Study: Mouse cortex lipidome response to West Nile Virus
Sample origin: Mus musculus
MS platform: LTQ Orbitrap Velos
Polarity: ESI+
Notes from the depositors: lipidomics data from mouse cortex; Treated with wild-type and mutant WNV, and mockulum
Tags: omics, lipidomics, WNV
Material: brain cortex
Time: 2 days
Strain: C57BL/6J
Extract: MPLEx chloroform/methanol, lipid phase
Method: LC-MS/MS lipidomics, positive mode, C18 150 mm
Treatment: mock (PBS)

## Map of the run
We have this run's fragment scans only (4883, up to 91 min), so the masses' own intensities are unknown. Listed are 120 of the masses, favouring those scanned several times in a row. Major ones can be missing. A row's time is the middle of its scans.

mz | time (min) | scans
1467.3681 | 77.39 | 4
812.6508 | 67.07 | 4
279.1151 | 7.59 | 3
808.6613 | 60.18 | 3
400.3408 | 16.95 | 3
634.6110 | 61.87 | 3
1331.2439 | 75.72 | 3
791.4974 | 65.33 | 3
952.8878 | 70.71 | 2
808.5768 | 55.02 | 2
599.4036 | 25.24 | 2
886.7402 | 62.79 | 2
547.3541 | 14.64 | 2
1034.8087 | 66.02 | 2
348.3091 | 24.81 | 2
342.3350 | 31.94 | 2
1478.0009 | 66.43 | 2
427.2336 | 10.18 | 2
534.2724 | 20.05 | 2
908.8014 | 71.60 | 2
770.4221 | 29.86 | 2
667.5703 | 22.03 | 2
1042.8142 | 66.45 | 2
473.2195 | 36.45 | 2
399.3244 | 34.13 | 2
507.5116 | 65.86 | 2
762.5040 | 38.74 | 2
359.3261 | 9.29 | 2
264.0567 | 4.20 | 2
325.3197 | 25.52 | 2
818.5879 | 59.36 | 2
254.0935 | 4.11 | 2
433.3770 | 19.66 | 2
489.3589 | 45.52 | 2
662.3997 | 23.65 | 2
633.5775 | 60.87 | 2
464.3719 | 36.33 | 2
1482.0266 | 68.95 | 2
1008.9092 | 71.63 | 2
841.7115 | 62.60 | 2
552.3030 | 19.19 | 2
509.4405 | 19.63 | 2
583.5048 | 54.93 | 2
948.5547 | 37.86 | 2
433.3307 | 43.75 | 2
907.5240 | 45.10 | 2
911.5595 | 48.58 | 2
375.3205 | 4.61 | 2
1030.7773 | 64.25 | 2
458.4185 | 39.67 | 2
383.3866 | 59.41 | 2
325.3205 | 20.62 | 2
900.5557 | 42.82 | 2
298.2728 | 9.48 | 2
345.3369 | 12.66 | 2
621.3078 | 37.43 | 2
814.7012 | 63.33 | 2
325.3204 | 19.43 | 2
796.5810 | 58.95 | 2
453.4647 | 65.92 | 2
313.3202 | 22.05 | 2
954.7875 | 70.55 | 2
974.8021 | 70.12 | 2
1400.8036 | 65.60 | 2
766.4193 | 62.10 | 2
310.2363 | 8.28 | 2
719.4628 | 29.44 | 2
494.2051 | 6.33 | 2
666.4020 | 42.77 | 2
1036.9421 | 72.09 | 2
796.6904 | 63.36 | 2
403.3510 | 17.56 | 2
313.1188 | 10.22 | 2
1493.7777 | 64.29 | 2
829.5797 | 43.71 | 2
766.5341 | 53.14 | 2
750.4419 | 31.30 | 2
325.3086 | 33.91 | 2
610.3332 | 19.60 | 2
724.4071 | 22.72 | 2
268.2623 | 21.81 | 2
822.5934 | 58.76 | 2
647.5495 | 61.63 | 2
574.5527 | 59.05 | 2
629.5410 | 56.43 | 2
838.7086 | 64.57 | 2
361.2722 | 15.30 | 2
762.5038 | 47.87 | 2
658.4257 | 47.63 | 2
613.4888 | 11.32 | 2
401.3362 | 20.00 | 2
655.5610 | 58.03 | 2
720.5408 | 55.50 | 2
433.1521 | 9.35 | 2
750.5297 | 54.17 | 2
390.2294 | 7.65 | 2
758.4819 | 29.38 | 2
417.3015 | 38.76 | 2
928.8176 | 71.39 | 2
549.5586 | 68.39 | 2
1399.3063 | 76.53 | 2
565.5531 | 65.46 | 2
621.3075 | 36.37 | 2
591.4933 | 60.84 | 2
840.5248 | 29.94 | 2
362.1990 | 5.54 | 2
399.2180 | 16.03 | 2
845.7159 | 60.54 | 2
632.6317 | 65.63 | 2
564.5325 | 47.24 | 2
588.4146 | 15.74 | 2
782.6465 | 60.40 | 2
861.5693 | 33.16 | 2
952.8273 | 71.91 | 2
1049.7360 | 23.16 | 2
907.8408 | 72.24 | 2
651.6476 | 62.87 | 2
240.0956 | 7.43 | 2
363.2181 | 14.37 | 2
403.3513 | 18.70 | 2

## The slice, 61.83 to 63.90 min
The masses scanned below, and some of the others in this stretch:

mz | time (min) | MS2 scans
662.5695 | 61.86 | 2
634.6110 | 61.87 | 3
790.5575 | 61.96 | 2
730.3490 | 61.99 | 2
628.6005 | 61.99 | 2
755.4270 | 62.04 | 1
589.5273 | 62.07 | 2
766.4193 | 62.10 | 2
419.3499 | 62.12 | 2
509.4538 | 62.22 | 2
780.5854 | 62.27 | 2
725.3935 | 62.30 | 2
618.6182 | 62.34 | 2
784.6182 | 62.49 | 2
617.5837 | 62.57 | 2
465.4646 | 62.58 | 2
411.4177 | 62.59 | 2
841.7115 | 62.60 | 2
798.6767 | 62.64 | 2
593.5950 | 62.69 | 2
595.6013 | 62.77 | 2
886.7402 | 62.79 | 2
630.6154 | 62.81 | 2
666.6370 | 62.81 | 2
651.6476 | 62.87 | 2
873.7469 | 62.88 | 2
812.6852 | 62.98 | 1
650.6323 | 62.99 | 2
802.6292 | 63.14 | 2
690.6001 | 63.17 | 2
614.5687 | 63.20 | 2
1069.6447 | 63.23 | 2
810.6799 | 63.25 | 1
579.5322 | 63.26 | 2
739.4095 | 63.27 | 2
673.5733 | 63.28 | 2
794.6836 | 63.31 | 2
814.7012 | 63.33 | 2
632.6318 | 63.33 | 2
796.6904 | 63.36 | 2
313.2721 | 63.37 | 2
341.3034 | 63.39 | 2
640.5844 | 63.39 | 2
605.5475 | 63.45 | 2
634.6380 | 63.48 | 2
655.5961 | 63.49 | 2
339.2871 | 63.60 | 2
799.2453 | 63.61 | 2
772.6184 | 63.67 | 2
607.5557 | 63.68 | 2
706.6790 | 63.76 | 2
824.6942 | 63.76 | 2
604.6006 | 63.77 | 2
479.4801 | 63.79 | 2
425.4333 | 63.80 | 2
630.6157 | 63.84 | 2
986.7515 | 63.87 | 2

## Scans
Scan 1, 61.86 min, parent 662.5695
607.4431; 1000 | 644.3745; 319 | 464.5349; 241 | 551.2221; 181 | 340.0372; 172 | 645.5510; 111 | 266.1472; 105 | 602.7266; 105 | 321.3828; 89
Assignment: The ion is C41H76NO5+. This scan alone may not settle the call.

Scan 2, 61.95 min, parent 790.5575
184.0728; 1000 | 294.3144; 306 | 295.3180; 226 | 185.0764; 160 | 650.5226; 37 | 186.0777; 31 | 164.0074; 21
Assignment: Likely formula C42H80NO10P ([M+H]+, ion C42H81NO10P+). This scan alone may not settle the call. Estimated probability 0.81.
Peaks: 294.3144: C20H40N+; 184.0728: C5H15NO4P+

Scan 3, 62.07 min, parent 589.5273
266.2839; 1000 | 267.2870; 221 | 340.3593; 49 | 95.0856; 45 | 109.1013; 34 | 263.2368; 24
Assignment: Tentative composition C37H69N2O3+. Another ion of the same compound would help confirm this. Estimated probability 0.57.
Peaks: 266.2839: C18H36N+; 95.0856: C7H11+

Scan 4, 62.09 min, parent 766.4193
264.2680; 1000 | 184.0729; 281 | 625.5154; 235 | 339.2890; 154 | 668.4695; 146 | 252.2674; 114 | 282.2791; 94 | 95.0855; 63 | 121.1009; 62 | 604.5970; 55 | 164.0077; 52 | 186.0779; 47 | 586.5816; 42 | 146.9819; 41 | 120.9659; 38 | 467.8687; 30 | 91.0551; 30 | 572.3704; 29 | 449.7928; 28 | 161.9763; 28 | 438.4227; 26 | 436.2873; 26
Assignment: Small ions: 121.1009 C9H13+, 95.0855 C7H11+. Formula: undetermined. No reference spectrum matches.

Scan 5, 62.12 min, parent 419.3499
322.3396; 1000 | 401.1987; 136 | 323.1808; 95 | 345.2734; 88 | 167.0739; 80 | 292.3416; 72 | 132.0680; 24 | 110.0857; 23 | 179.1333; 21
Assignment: The ion is C27H47O3+. This scan alone may not settle the call. Much of the strong signal is not assigned to this ion.

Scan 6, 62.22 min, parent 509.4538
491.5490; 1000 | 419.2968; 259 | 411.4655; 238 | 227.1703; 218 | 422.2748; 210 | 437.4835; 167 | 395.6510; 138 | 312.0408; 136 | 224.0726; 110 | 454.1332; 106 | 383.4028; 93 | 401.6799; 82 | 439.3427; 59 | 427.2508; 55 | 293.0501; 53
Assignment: Tentative composition C32H61O4+. This scan alone may not settle the call. Much of the strong signal is not assigned to this ion.

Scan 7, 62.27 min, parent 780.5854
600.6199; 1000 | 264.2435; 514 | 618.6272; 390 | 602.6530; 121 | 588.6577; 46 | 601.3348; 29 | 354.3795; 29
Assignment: A weak lead: PE 40:3, C45H84NO8P, [M+H-H2O]+. Estimated probability 0.60.

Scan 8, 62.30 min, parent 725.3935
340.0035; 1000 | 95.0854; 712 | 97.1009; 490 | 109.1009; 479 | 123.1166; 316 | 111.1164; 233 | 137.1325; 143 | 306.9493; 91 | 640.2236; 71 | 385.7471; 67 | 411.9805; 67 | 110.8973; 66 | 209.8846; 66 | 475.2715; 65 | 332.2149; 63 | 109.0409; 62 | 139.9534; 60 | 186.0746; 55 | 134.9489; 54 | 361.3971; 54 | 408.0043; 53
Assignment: Small ions: 137.1325 C10H17+, 123.1166 C9H15+, 111.1164 C8H15+, 109.1009 C8H13+, 97.1009 C7H13+, 95.0854 C7H11+. Formula: undetermined. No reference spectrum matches.

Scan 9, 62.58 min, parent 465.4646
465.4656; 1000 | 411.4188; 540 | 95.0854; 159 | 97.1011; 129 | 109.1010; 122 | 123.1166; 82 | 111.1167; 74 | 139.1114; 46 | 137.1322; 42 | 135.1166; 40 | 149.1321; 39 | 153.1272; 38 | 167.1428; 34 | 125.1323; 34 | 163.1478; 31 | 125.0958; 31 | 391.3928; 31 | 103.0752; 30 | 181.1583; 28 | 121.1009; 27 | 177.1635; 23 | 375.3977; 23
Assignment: Tentative composition C31H61O2+. Another ion of the same compound would help confirm this. Estimated probability 0.64.
Peaks: 465.4656: precursor; 411.4188: C27H55O2+; 391.3928: C27H51O+; 375.3977: C27H51+; 181.1583: C12H21O+; 177.1635: C13H21+; 167.1428: C11H19O+; 163.1478: C12H19+; 153.1272: C10H17O+; 149.1321: C11H17+; 139.1114: C9H15O+; 137.1322: C10H17+; 135.1166: C10H15+; 125.1323: C9H17+; 125.0958: C8H13O+; 123.1166: C9H15+; 121.1009: C9H13+; 111.1167: C8H15+; 109.1010: C8H13+; 103.0752: C5H11O2+; 97.1011: C7H13+; 95.0854: C7H11+

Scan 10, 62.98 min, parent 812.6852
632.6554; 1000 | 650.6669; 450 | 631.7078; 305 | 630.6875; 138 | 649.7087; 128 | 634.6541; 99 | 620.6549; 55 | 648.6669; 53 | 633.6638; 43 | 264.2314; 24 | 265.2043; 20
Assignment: Tentative composition C48H92NO8+. The selected precursor is its M+2 isotope peak.

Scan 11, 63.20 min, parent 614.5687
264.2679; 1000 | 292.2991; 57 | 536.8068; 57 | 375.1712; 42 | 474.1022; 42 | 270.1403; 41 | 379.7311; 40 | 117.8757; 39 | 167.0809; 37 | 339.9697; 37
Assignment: Tentative composition C37H76NO5+. Estimated probability 0.56.
Peaks: 292.2991: C20H38N+; 264.2679: C18H34N+

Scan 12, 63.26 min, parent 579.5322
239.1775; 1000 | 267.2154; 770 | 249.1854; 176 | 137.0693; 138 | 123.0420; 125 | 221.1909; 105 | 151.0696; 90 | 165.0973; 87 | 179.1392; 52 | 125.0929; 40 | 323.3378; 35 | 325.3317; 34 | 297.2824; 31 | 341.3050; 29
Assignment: The ion is C37H71O4+. This scan alone may not settle the call.

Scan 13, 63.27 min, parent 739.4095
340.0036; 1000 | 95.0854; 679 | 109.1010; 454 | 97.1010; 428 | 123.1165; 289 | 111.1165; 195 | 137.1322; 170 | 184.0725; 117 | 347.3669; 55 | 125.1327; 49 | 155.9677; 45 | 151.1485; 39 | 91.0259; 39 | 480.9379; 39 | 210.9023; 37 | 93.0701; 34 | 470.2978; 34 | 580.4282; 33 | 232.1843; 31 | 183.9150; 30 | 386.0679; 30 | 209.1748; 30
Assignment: Small ions: 137.1322 C10H17+, 123.1165 C9H15+, 111.1165 C8H15+, 109.1010 C8H13+, 97.1010 C7H13+, 95.0854 C7H11+. Formula: undetermined. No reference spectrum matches.

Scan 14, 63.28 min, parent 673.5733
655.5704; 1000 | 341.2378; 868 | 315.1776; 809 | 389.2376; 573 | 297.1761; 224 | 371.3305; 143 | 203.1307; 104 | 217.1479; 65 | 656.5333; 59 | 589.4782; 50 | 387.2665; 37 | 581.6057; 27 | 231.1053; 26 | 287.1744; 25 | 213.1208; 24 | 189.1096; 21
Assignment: The ion is C43H77O5+. This scan alone may not settle the call. Much of the strong signal is not assigned to this ion.

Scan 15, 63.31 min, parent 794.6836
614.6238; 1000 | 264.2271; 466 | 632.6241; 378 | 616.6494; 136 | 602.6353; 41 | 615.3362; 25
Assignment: Likely formula C48H93NO8 ([M+H-H2O]+, ion C48H92NO7+). Estimated probability 0.92. Class: Sphingolipids. This scan alone may not settle the call.
Peaks: 632.6241: C46H80+•; 614.6238: C42H80NO+

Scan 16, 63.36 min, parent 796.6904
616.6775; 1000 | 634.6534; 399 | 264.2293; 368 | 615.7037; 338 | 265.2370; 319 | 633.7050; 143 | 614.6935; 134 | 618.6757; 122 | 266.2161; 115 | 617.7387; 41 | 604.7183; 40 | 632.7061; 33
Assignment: Tentative composition C48H92NO7+. The selected precursor is its M+2 isotope peak.

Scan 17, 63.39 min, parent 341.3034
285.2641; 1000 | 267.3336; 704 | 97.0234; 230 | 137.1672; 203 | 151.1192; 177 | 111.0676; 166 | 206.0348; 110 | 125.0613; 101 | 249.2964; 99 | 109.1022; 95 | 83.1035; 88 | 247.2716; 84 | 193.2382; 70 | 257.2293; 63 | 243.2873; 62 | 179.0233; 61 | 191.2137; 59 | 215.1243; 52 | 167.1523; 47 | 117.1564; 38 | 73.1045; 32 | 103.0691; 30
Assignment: The ion is C21H41O3+. This scan alone may not settle the call. Much of the strong signal is not assigned to this ion.

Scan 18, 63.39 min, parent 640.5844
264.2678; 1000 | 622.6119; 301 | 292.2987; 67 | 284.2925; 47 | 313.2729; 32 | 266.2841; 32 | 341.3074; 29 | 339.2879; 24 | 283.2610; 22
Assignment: A weak lead: Cer 39:1;O4, C39H77NO5, [M+H]+. Estimated probability 0.79.
Peaks: 292.2987: C20H38N+; 264.2678: C18H34N+

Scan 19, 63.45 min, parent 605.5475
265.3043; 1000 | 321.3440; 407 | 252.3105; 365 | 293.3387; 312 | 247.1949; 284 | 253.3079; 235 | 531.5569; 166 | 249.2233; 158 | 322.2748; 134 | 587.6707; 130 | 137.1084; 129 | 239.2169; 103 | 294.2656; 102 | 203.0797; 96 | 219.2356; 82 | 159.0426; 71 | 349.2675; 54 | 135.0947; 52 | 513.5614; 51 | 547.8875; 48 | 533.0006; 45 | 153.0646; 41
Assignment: The ion is C39H73O4+. This scan alone may not settle the call.

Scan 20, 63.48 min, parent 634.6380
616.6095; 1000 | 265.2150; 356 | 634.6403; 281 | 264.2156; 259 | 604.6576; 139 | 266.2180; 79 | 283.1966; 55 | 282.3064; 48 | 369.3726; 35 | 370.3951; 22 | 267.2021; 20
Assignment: Tentative composition C42H82NO2+. The selected precursor is its M+2 isotope peak.

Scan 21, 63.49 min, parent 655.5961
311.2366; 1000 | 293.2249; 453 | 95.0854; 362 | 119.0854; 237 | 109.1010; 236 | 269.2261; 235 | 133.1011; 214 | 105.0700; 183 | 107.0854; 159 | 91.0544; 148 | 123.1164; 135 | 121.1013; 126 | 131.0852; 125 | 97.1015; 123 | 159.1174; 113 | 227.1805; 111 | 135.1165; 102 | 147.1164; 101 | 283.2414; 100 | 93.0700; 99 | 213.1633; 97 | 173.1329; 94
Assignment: Tentative composition C39H79N2O5+. This scan alone may not settle the call. Estimated probability 0.71.
Peaks: 311.2366: C22H31O+; 293.2249: C22H29+; 283.2414: C21H31+; 269.2261: C20H29+; 213.1633: C16H21+; 173.1329: C13H17+; 159.1174: C12H15+; 147.1164: C11H15+; 135.1165: C10H15+; 133.1011: C10H13+; 131.0852: C10H11+; 123.1164: C9H15+; 121.1013: C9H13+; 119.0854: C9H11+; 109.1010: C8H13+; 107.0854: C8H11+; 105.0700: C8H9+; 97.1015: C7H13+; 95.0854: C7H11+; 93.0700: C7H9+; 91.0544: C7H7+

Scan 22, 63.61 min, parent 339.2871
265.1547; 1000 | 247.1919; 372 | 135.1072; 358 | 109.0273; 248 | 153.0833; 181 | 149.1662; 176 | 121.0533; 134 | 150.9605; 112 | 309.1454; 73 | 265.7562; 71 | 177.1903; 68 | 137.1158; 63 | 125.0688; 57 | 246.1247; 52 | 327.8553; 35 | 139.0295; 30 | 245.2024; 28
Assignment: The ion is C21H39O3+. This scan alone may not settle the call. Much of the strong signal is not assigned to this ion.

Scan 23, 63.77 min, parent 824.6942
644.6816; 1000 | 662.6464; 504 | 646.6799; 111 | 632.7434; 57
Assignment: Lipid HexCer 43:2;O2 (C49H93NO8, [M+H]+); chains and positions are not fixed. This scan alone may not settle the call. Estimated probability 0.92.
Peaks: 662.6464: C43H84NO3+

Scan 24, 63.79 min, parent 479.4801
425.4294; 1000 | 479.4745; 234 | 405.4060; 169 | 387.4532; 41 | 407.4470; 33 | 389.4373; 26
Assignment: Tentative composition C32H63O2+. This scan alone may not settle the call. Much of the strong signal is not assigned to this ion.

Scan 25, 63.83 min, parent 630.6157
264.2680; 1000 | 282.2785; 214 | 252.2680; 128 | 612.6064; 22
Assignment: A weak lead: Cer 42:2;O2, C42H81NO3, [M+H-H2O]+. Estimated probability 0.51.
Peaks: 282.2785: C18H36NO+; 264.2680: C18H34N+; 252.2680: C17H34N+

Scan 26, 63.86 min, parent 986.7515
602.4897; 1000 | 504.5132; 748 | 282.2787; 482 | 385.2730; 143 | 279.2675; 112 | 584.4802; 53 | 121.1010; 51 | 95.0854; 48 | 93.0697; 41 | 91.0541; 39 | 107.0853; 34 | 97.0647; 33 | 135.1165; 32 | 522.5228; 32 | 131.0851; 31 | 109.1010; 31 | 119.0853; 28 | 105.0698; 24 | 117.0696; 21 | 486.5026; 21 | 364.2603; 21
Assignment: Tentative composition C59H105NO8P+. Estimated probability 0.59.
Possible structures for C59H104NO8P [M+H]+ (probability): 41% CCC=CCC=CCC=CCC=CCC=CCC=CCCC(=O)OC(COC=CCCCCCCCCCCCCCC)COP(=O)(O)OCCNC(=O)CCCCCCCCCCCCCCC; 59% none of these
Peaks: 584.4802: C34H67NO4P+; 504.5132: C34H66NO+; 385.2730: C25H37O3+; 282.2787: C18H36NO+; 279.2675: C19H35O+; 121.1010: C9H13+; 95.0854: C7H11+; 93.0697: C7H9+

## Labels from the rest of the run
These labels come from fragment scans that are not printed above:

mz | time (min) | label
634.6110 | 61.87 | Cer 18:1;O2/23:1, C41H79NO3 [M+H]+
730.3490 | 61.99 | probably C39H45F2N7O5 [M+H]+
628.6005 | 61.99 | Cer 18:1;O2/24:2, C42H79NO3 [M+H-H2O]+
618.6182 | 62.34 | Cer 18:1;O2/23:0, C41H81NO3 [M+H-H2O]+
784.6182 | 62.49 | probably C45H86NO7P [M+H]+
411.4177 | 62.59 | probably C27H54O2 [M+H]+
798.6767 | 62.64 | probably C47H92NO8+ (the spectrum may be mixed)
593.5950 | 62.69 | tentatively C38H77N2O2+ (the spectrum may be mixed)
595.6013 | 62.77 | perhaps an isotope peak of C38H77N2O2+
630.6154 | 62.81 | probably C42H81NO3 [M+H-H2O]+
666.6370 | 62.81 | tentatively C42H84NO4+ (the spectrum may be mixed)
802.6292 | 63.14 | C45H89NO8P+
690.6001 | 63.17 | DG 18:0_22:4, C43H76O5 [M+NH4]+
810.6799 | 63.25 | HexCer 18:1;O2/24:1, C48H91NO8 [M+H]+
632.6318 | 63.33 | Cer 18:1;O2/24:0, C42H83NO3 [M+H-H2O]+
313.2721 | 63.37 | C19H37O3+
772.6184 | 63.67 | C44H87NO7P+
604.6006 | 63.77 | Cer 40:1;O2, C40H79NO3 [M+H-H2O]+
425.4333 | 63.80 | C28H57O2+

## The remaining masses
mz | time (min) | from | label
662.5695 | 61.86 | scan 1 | probably C41H76NO5+
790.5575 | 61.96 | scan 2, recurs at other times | probably C42H80NO10P [M+H]+ (perhaps background, or a peak's tail)
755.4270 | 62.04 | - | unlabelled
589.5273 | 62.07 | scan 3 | tentatively C37H69N2O3+
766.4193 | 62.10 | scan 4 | unlabelled
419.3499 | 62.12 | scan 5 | probably C27H47O3+ (the spectrum may be mixed)
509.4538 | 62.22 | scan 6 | tentatively C32H61O4+ (the spectrum may be mixed)
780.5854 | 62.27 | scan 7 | tentatively PE 40:3, C45H84NO8P [M+H-H2O]+
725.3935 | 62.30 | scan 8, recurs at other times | unlabelled (perhaps background, or a peak's tail)
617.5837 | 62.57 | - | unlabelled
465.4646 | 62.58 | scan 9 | tentatively C31H61O2+
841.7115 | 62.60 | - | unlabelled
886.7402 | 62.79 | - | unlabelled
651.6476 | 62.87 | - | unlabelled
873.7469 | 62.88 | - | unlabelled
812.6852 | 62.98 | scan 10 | perhaps an isotope peak of C48H92NO8+
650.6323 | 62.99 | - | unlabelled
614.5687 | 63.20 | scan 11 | tentatively C37H76NO5+
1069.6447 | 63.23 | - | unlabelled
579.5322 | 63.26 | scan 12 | probably C37H71O4+
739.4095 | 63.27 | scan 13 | unlabelled
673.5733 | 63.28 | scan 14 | probably C43H77O5+ (the spectrum may be mixed)
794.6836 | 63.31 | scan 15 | probably C48H93NO8 [M+H-H2O]+
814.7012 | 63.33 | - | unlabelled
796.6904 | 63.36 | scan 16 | perhaps an isotope peak of C48H92NO7+
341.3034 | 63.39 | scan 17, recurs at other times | probably C21H41O3+ (the spectrum may be mixed) (perhaps background, or a peak's tail)
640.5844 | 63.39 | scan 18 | tentatively Cer 39:1;O4, C39H77NO5 [M+H]+
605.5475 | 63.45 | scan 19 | probably C39H73O4+
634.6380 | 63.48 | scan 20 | perhaps an isotope peak of C42H82NO2+
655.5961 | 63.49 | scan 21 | tentatively C39H79N2O5+
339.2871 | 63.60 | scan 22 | probably C21H39O3+ (the spectrum may be mixed)
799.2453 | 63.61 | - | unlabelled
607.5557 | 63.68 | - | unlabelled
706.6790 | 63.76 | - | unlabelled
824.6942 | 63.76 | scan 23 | likely HexCer 43:2;O2, C49H93NO8 [M+H]+
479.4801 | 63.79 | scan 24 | tentatively C32H63O2+ (the spectrum may be mixed)
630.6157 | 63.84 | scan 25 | tentatively Cer 42:2;O2, C42H81NO3 [M+H-H2O]+
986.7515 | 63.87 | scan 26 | tentatively C59H105NO8P+